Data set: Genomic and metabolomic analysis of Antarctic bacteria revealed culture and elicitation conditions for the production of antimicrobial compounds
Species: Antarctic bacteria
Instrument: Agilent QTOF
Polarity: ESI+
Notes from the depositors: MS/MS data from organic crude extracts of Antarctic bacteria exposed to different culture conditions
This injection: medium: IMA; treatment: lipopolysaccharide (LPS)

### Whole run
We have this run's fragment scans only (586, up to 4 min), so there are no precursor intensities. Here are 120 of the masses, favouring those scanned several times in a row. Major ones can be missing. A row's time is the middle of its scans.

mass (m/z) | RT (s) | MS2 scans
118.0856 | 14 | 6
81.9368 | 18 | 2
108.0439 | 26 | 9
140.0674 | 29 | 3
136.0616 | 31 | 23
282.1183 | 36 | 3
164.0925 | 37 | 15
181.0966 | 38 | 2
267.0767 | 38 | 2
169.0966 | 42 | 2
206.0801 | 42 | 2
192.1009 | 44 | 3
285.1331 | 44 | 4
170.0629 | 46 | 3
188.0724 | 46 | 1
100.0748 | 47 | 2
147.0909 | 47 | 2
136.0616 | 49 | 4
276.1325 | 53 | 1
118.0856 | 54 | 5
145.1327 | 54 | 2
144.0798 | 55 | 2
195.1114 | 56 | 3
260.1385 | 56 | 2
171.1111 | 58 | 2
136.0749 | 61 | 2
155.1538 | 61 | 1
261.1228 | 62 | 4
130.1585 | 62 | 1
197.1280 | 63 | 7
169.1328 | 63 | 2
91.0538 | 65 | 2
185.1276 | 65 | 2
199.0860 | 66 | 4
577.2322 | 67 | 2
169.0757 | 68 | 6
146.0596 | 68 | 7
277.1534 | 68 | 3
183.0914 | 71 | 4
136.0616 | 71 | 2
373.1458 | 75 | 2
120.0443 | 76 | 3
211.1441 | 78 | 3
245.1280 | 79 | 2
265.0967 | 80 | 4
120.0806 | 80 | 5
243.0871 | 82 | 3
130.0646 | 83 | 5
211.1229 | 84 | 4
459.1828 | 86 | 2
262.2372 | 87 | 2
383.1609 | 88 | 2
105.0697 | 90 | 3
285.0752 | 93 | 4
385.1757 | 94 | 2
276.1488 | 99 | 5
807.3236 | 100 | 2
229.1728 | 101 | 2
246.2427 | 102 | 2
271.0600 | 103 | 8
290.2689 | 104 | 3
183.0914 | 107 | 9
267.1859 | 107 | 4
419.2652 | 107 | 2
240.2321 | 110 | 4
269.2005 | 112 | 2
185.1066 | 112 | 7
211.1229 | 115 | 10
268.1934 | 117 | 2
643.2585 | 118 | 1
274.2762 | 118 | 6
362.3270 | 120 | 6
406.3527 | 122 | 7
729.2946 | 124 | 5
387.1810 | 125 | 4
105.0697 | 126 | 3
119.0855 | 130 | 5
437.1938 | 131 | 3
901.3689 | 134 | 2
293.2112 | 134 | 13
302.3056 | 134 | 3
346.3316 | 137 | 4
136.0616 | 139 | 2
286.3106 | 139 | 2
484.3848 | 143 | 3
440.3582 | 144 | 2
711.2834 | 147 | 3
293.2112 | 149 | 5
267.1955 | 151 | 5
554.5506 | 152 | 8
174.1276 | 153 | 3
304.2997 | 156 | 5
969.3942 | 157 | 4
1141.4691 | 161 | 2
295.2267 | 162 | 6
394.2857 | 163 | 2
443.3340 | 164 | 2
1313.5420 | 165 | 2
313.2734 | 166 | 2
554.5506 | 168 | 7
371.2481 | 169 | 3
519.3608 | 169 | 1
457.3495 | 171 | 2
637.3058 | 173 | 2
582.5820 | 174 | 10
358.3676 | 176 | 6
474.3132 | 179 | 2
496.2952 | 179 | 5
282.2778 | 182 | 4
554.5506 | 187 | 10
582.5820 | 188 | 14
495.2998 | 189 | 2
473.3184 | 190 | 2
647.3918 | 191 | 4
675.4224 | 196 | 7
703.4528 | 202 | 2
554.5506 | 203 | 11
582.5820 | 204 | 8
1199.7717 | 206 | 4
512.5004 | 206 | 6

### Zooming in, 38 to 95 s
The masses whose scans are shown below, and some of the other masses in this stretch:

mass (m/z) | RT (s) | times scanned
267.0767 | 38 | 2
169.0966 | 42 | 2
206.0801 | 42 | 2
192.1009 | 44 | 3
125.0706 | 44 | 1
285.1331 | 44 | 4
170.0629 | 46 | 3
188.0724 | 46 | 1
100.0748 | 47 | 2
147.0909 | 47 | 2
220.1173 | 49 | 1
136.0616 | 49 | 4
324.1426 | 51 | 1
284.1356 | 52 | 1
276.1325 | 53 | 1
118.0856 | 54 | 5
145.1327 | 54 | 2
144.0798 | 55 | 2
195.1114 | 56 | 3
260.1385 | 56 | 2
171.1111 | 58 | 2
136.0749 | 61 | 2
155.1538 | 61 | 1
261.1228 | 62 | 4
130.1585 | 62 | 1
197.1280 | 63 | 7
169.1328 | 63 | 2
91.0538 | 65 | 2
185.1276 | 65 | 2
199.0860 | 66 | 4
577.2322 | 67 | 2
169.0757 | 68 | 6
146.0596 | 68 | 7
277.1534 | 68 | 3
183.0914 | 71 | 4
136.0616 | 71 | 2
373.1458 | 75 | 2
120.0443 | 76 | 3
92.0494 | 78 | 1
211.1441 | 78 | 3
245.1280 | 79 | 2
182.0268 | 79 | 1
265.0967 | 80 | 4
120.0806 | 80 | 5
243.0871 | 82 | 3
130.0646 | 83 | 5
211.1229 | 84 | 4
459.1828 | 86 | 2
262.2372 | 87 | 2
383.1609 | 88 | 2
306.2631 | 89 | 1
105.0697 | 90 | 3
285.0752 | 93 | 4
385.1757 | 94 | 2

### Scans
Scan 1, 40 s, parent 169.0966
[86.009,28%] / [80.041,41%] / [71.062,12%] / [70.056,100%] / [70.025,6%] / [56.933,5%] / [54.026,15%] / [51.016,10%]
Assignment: Best ion formula, uncertain: C8H13N2O2+. A better scan would help confirm this. Some main peaks are unassigned, so the spectrum may be mixed.

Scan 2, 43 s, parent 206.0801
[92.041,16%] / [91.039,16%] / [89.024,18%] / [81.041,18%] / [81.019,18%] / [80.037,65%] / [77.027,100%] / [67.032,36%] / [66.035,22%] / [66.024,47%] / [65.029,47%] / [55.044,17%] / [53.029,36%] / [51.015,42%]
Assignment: Best ion formula, uncertain: C11H12NO3+. A better scan would help confirm this. Some main peaks are unassigned, so the spectrum may be mixed.

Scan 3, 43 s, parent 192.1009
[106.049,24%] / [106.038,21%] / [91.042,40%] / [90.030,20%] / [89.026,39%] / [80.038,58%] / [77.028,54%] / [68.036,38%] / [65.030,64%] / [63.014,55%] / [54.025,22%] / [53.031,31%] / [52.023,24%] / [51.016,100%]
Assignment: Ion formula C11H14NO2+; adduct and structure open. A better scan would help confirm this. Some main peaks are unassigned, so the spectrum may be mixed.

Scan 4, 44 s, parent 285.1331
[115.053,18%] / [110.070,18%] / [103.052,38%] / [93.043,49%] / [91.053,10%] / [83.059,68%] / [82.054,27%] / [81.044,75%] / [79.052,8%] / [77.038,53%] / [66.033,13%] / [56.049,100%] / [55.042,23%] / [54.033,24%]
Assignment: Precursor loses C8H13NO5 to 82.054. By mass alone: 56.049 C3H6N+, 54.033 C3H4N+.

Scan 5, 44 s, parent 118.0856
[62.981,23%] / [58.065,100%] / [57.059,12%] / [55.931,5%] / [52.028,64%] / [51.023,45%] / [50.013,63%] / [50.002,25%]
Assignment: Ion formula C5H12NO2+; adduct and structure open. A better scan would help confirm this.

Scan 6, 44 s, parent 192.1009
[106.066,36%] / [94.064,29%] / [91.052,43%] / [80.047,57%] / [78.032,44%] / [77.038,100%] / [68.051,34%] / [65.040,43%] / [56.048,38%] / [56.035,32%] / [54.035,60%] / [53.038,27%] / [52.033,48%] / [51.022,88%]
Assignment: Ion formula C11H14NO2+; adduct and structure open. Estimated probability 0.92.
Assigned peaks: 106.066 = C7H8N+ loss of C4H6O2; 94.064 = C6H8N+ loss of C5H6O2; 77.038 = C6H5+; 65.040 = C5H5+; 56.048 = C3H6N+; 54.035 = C3H4N+; 53.038 = C4H5+; 51.022 = C4H3+

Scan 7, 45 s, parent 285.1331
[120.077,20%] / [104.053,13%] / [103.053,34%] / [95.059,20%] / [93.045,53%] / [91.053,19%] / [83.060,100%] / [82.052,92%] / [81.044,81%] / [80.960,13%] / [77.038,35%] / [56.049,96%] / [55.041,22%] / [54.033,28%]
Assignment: By mass alone: 56.049 C3H6N+, 54.033 C3H4N+. Ranked ion formulas (unconfirmed): C15H17N4O2+, score 0.47.

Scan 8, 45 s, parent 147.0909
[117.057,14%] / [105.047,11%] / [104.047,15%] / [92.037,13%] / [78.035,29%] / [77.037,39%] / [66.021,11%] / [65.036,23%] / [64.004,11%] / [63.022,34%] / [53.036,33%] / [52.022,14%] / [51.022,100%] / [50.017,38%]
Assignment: C9H11N2+; most likely C9H10N2 as [M+H]+. No structure assigned. Estimated probability 0.78.
Ranked candidates for C9H10N2 [M+H]+: Dimethylbenzimidazole, Cc1cc2nc[nH]c2cc1C (50%); 1,3-Dimethylpyrrolo[1,2-a]pyrazine, Cc1cn2cccc2c(C)n1 (6%); 3,4-Dimethylpyrrolo[1,2-a]pyrazine, Cc1ncc2cccn2c1C (5%); something else (39%)
Assigned peaks: 78.035 = C5H4N+ loss of C4H7N; 77.037 = C6H5+ loss of C3H6N2; 63.022 = C5H3+ loss of C4H8N2; 51.022 = C4H3+ loss of C5H8N2

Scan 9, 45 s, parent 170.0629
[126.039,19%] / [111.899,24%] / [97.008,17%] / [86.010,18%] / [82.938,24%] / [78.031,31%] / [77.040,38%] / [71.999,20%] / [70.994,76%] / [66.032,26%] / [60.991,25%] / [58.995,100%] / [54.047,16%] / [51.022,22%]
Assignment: Best ion formula, uncertain: C8H12NOS+. Estimated probability 0.67.
Ranked candidates for C8H11NOS [M+H]+: 5-(2-methylpropyl)-1,2-thiazole-3-carbaldehyde, CC(C)Cc1cc(C=O)ns1 (11%); 4-ethanimidoyl-2,5-dimethylthiophen-3-ol, CC(=N)c1c(C)sc(C)c1O (6%); 3-(2,4-dimethyl-1,3-thiazol-5-yl)prop-2-en-1-ol, Cc1nc(C)c(C=CCO)s1 (4%); something else (79%)
Assigned peaks: 77.040 = C3H9S+ loss of C5H3NO; 70.994 = C3H3S+ loss of C5H9NO; 66.032 = C4H4N+; 58.995 = C2H3S+; 51.022 = C4H3+

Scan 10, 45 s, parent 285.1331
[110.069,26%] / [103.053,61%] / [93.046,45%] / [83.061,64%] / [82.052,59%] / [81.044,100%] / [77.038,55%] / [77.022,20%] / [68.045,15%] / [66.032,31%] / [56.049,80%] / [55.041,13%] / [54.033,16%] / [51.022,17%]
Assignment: By mass alone: 83.061 C4H7N2+, 77.022 C2H5O3+, 56.049 C3H6N+, 54.033 C3H4N+.

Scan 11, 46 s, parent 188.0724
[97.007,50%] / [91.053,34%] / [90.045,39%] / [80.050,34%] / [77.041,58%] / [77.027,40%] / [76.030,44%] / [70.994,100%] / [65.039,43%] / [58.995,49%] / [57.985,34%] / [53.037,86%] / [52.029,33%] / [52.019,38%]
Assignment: Best ion formula, uncertain: C8H14NO2S+. Another ion of the same compound would help confirm this. Estimated probability 0.78.
Assigned peaks: 91.053 = C7H7+; 80.050 = C5H6N+; 77.041 = C3H9S+; 70.994 = C3H3S+; 65.039 = C5H5+; 58.995 = C2H3S+; 53.037 = C4H5+; 52.019 = C3H2N+

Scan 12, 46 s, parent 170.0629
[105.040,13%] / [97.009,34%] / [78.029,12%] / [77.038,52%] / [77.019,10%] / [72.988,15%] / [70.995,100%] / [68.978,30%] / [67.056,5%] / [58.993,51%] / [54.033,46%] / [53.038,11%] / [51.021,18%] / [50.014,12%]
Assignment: C8H12NOS+; most likely C8H11NOS as [M+H]+. No structure assigned. Estimated probability 0.73.
Assigned peaks: 97.009 = C5H5S+ loss of C3H7NO; 77.038 = C6H5+ loss of C2H7NOS; 70.995 = C3H3S+ loss of C5H9NO; 68.978 = C3HS+; 54.033 = C3H4N+; 53.038 = C4H5+

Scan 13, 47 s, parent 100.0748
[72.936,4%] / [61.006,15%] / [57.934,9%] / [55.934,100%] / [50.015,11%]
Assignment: Best ion formula, uncertain: C5H10NO+. Some main peaks are unassigned, so the spectrum may be mixed.

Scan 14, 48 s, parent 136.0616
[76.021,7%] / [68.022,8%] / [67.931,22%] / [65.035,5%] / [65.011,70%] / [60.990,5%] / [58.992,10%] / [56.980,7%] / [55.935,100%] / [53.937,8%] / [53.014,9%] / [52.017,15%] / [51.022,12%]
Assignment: Ion formula C5H6N5+; adduct and structure open. A better scan would help confirm this. Some main peaks are unassigned, so the spectrum may be mixed.

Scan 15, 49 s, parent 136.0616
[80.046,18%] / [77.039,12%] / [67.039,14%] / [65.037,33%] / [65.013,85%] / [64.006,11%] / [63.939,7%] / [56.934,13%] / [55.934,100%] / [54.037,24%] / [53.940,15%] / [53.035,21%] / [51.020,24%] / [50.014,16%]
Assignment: Ion formula C5H6N5+; adduct and structure open. A better scan would help confirm this. Some main peaks are unassigned, so the spectrum may be mixed.

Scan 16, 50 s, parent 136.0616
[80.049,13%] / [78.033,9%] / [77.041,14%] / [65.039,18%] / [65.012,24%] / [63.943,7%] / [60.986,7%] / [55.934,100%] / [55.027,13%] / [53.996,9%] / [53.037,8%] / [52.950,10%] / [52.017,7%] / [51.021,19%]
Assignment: Best ion formula, uncertain: C5H6N5+. Some main peaks are unassigned, so the spectrum may be mixed.

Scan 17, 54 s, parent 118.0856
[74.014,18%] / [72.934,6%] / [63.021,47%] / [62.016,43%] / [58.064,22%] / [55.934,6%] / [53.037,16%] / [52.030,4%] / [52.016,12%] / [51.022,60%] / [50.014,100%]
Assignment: Best ion formula, uncertain: C5H12NO2+. Estimated probability 0.67. Class: Carboxylic acids and derivatives.
Assigned peaks: 58.064 = C3H8N+ loss of C2H4O2; 53.037 = C4H5+; 51.022 = C4H3+

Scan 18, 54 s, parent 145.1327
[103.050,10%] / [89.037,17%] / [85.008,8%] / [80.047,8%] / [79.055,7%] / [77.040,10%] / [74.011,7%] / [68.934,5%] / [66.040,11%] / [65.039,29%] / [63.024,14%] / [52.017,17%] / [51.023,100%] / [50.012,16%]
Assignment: Best ion formula, uncertain: C7H17N2O+. Another ion of the same compound would help confirm this. Estimated probability 0.86.
Assigned peaks: 79.055 = C6H7+; 65.039 = C5H5+; 63.024 = C5H3+; 52.017 = C3H2N+; 51.023 = C4H3+

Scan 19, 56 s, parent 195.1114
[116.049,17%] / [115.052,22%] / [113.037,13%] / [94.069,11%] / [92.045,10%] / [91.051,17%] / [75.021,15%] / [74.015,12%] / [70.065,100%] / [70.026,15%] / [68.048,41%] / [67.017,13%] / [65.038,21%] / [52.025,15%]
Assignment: Tentatively O=C1C2CCCN2C(=O)C2CCCN12 or a related isomer (C10H14N2O2, [M+H]+). A better scan would help confirm this. Estimated probability 0.57.
Assigned peaks: 116.049 = C8H6N+; 115.052 = C9H7+; 113.037 = C9H5+; 91.051 = C2H7N2O2+; 70.065 = C4H8N+; 68.048 = C4H6N+; 67.017 = C4H3O+; 65.038 = C5H5+

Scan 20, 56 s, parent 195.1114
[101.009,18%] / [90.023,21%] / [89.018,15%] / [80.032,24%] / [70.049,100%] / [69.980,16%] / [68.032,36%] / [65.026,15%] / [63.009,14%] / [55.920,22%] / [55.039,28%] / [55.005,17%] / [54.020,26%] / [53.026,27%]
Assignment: Best ion formula, uncertain: C10H15N2O2+. A better scan would help confirm this. Some main peaks are unassigned, so the spectrum may be mixed.

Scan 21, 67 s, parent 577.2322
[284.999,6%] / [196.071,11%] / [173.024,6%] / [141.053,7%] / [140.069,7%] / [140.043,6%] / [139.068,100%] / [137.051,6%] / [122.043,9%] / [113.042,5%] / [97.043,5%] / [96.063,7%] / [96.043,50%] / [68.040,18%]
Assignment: Best formula C33H34F2N2O3S as [M+H]+; not identified further.
Assigned peaks: 140.069 = C7H10NO2+; 122.043 = C4H9FNS+; 97.043 = C6H6F+; 96.063 = C3H8F2N+; 96.043 = C5H6NO+

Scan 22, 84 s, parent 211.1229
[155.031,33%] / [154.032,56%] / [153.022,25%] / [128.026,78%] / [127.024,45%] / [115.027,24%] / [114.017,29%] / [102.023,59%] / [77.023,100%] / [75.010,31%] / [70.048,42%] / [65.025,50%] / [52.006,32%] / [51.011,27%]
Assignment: Ion formula C14H15N2+; adduct and structure open. A better scan would help confirm this. Some main peaks are unassigned, so the spectrum may be mixed.

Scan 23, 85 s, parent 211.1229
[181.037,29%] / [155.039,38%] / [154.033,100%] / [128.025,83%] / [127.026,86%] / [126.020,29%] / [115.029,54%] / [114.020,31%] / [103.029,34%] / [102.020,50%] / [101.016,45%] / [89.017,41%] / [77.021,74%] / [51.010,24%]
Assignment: Ion formula C14H15N2+; adduct and structure open. A better scan would help confirm this. Some main peaks are unassigned, so the spectrum may be mixed.

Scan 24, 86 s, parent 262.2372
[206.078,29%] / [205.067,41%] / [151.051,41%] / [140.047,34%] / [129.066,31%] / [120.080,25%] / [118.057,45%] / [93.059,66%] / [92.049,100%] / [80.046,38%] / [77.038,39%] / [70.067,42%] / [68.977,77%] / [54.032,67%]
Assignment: Ion formula C14H32NO3+; adduct and structure open. A better scan would help confirm this.

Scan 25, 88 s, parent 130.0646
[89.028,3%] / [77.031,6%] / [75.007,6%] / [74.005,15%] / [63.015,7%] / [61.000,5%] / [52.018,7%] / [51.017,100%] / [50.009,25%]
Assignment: Best ion formula, uncertain: C9H8N+. Some main peaks are unassigned, so the spectrum may be mixed.

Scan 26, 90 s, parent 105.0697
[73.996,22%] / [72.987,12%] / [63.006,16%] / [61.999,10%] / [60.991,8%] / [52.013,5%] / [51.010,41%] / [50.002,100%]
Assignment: Best ion formula, uncertain: C8H9+. Some main peaks are unassigned, so the spectrum may be mixed.

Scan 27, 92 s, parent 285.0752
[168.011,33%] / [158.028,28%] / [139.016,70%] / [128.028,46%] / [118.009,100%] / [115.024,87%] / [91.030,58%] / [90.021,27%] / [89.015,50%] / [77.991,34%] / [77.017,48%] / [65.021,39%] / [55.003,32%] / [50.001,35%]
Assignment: Ion formula C16H13O5+; adduct and structure open. A better scan would help confirm this. Some main peaks are unassigned, so the spectrum may be mixed.

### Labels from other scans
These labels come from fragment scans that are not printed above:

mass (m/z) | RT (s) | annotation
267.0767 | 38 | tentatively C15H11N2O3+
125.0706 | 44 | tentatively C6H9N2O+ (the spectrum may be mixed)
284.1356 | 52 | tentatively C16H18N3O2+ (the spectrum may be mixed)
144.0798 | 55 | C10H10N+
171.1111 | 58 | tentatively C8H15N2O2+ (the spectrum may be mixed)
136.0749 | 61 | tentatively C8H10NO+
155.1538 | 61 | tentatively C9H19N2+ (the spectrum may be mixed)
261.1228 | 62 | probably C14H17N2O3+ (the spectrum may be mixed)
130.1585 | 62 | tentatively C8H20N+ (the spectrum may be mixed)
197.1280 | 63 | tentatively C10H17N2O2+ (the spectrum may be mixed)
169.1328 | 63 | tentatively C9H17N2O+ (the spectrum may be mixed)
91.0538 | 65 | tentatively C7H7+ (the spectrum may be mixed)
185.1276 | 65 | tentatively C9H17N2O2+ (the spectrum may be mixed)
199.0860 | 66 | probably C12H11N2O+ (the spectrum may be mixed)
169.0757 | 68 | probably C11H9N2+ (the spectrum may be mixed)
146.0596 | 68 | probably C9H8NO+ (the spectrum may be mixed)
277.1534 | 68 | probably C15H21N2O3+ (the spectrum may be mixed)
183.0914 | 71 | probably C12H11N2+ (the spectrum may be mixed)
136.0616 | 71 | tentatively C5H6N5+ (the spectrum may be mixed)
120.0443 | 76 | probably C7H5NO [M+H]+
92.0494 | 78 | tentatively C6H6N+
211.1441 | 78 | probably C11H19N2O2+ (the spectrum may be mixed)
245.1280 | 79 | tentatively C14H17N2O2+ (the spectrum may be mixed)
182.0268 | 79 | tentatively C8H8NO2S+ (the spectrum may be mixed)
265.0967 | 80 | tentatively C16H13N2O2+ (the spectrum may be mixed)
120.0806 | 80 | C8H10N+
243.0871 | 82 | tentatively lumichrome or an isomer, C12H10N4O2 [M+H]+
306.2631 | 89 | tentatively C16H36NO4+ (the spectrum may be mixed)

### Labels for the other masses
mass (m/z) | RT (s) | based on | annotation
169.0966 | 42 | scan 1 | tentatively C8H13N2O2+ (the spectrum may be mixed)
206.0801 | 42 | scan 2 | tentatively C11H12NO3+ (the spectrum may be mixed)
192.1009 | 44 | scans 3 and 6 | probably C11H14NO2+ (the spectrum may be mixed)
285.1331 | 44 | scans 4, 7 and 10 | not assigned
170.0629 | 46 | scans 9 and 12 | probably C8H11NOS [M+H]+
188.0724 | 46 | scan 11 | tentatively C8H14NO2S+
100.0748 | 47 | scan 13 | tentatively C5H10NO+ (the spectrum may be mixed)
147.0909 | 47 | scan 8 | probably C9H10N2 [M+H]+
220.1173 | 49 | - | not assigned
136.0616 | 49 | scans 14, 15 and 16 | probably C5H6N5+ (the spectrum may be mixed)
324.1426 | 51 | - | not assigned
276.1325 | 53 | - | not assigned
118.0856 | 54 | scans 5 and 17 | probably C5H12NO2+
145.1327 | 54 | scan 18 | tentatively C7H17N2O+
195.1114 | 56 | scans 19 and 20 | tentatively O=C1C2CCCN2C(=O)C2CCCN12 or an isomer, C10H14N2O2 [M+H]+
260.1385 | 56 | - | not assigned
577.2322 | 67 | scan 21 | probably C33H34F2N2O3S [M+H]+
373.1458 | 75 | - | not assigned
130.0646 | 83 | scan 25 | tentatively C9H8N+ (the spectrum may be mixed)
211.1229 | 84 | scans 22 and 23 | probably C14H15N2+ (the spectrum may be mixed)
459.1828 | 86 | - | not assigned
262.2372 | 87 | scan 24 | probably C14H32NO3+
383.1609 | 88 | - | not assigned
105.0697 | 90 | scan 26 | tentatively C8H9+ (the spectrum may be mixed)
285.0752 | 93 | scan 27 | probably C16H13O5+ (the spectrum may be mixed)
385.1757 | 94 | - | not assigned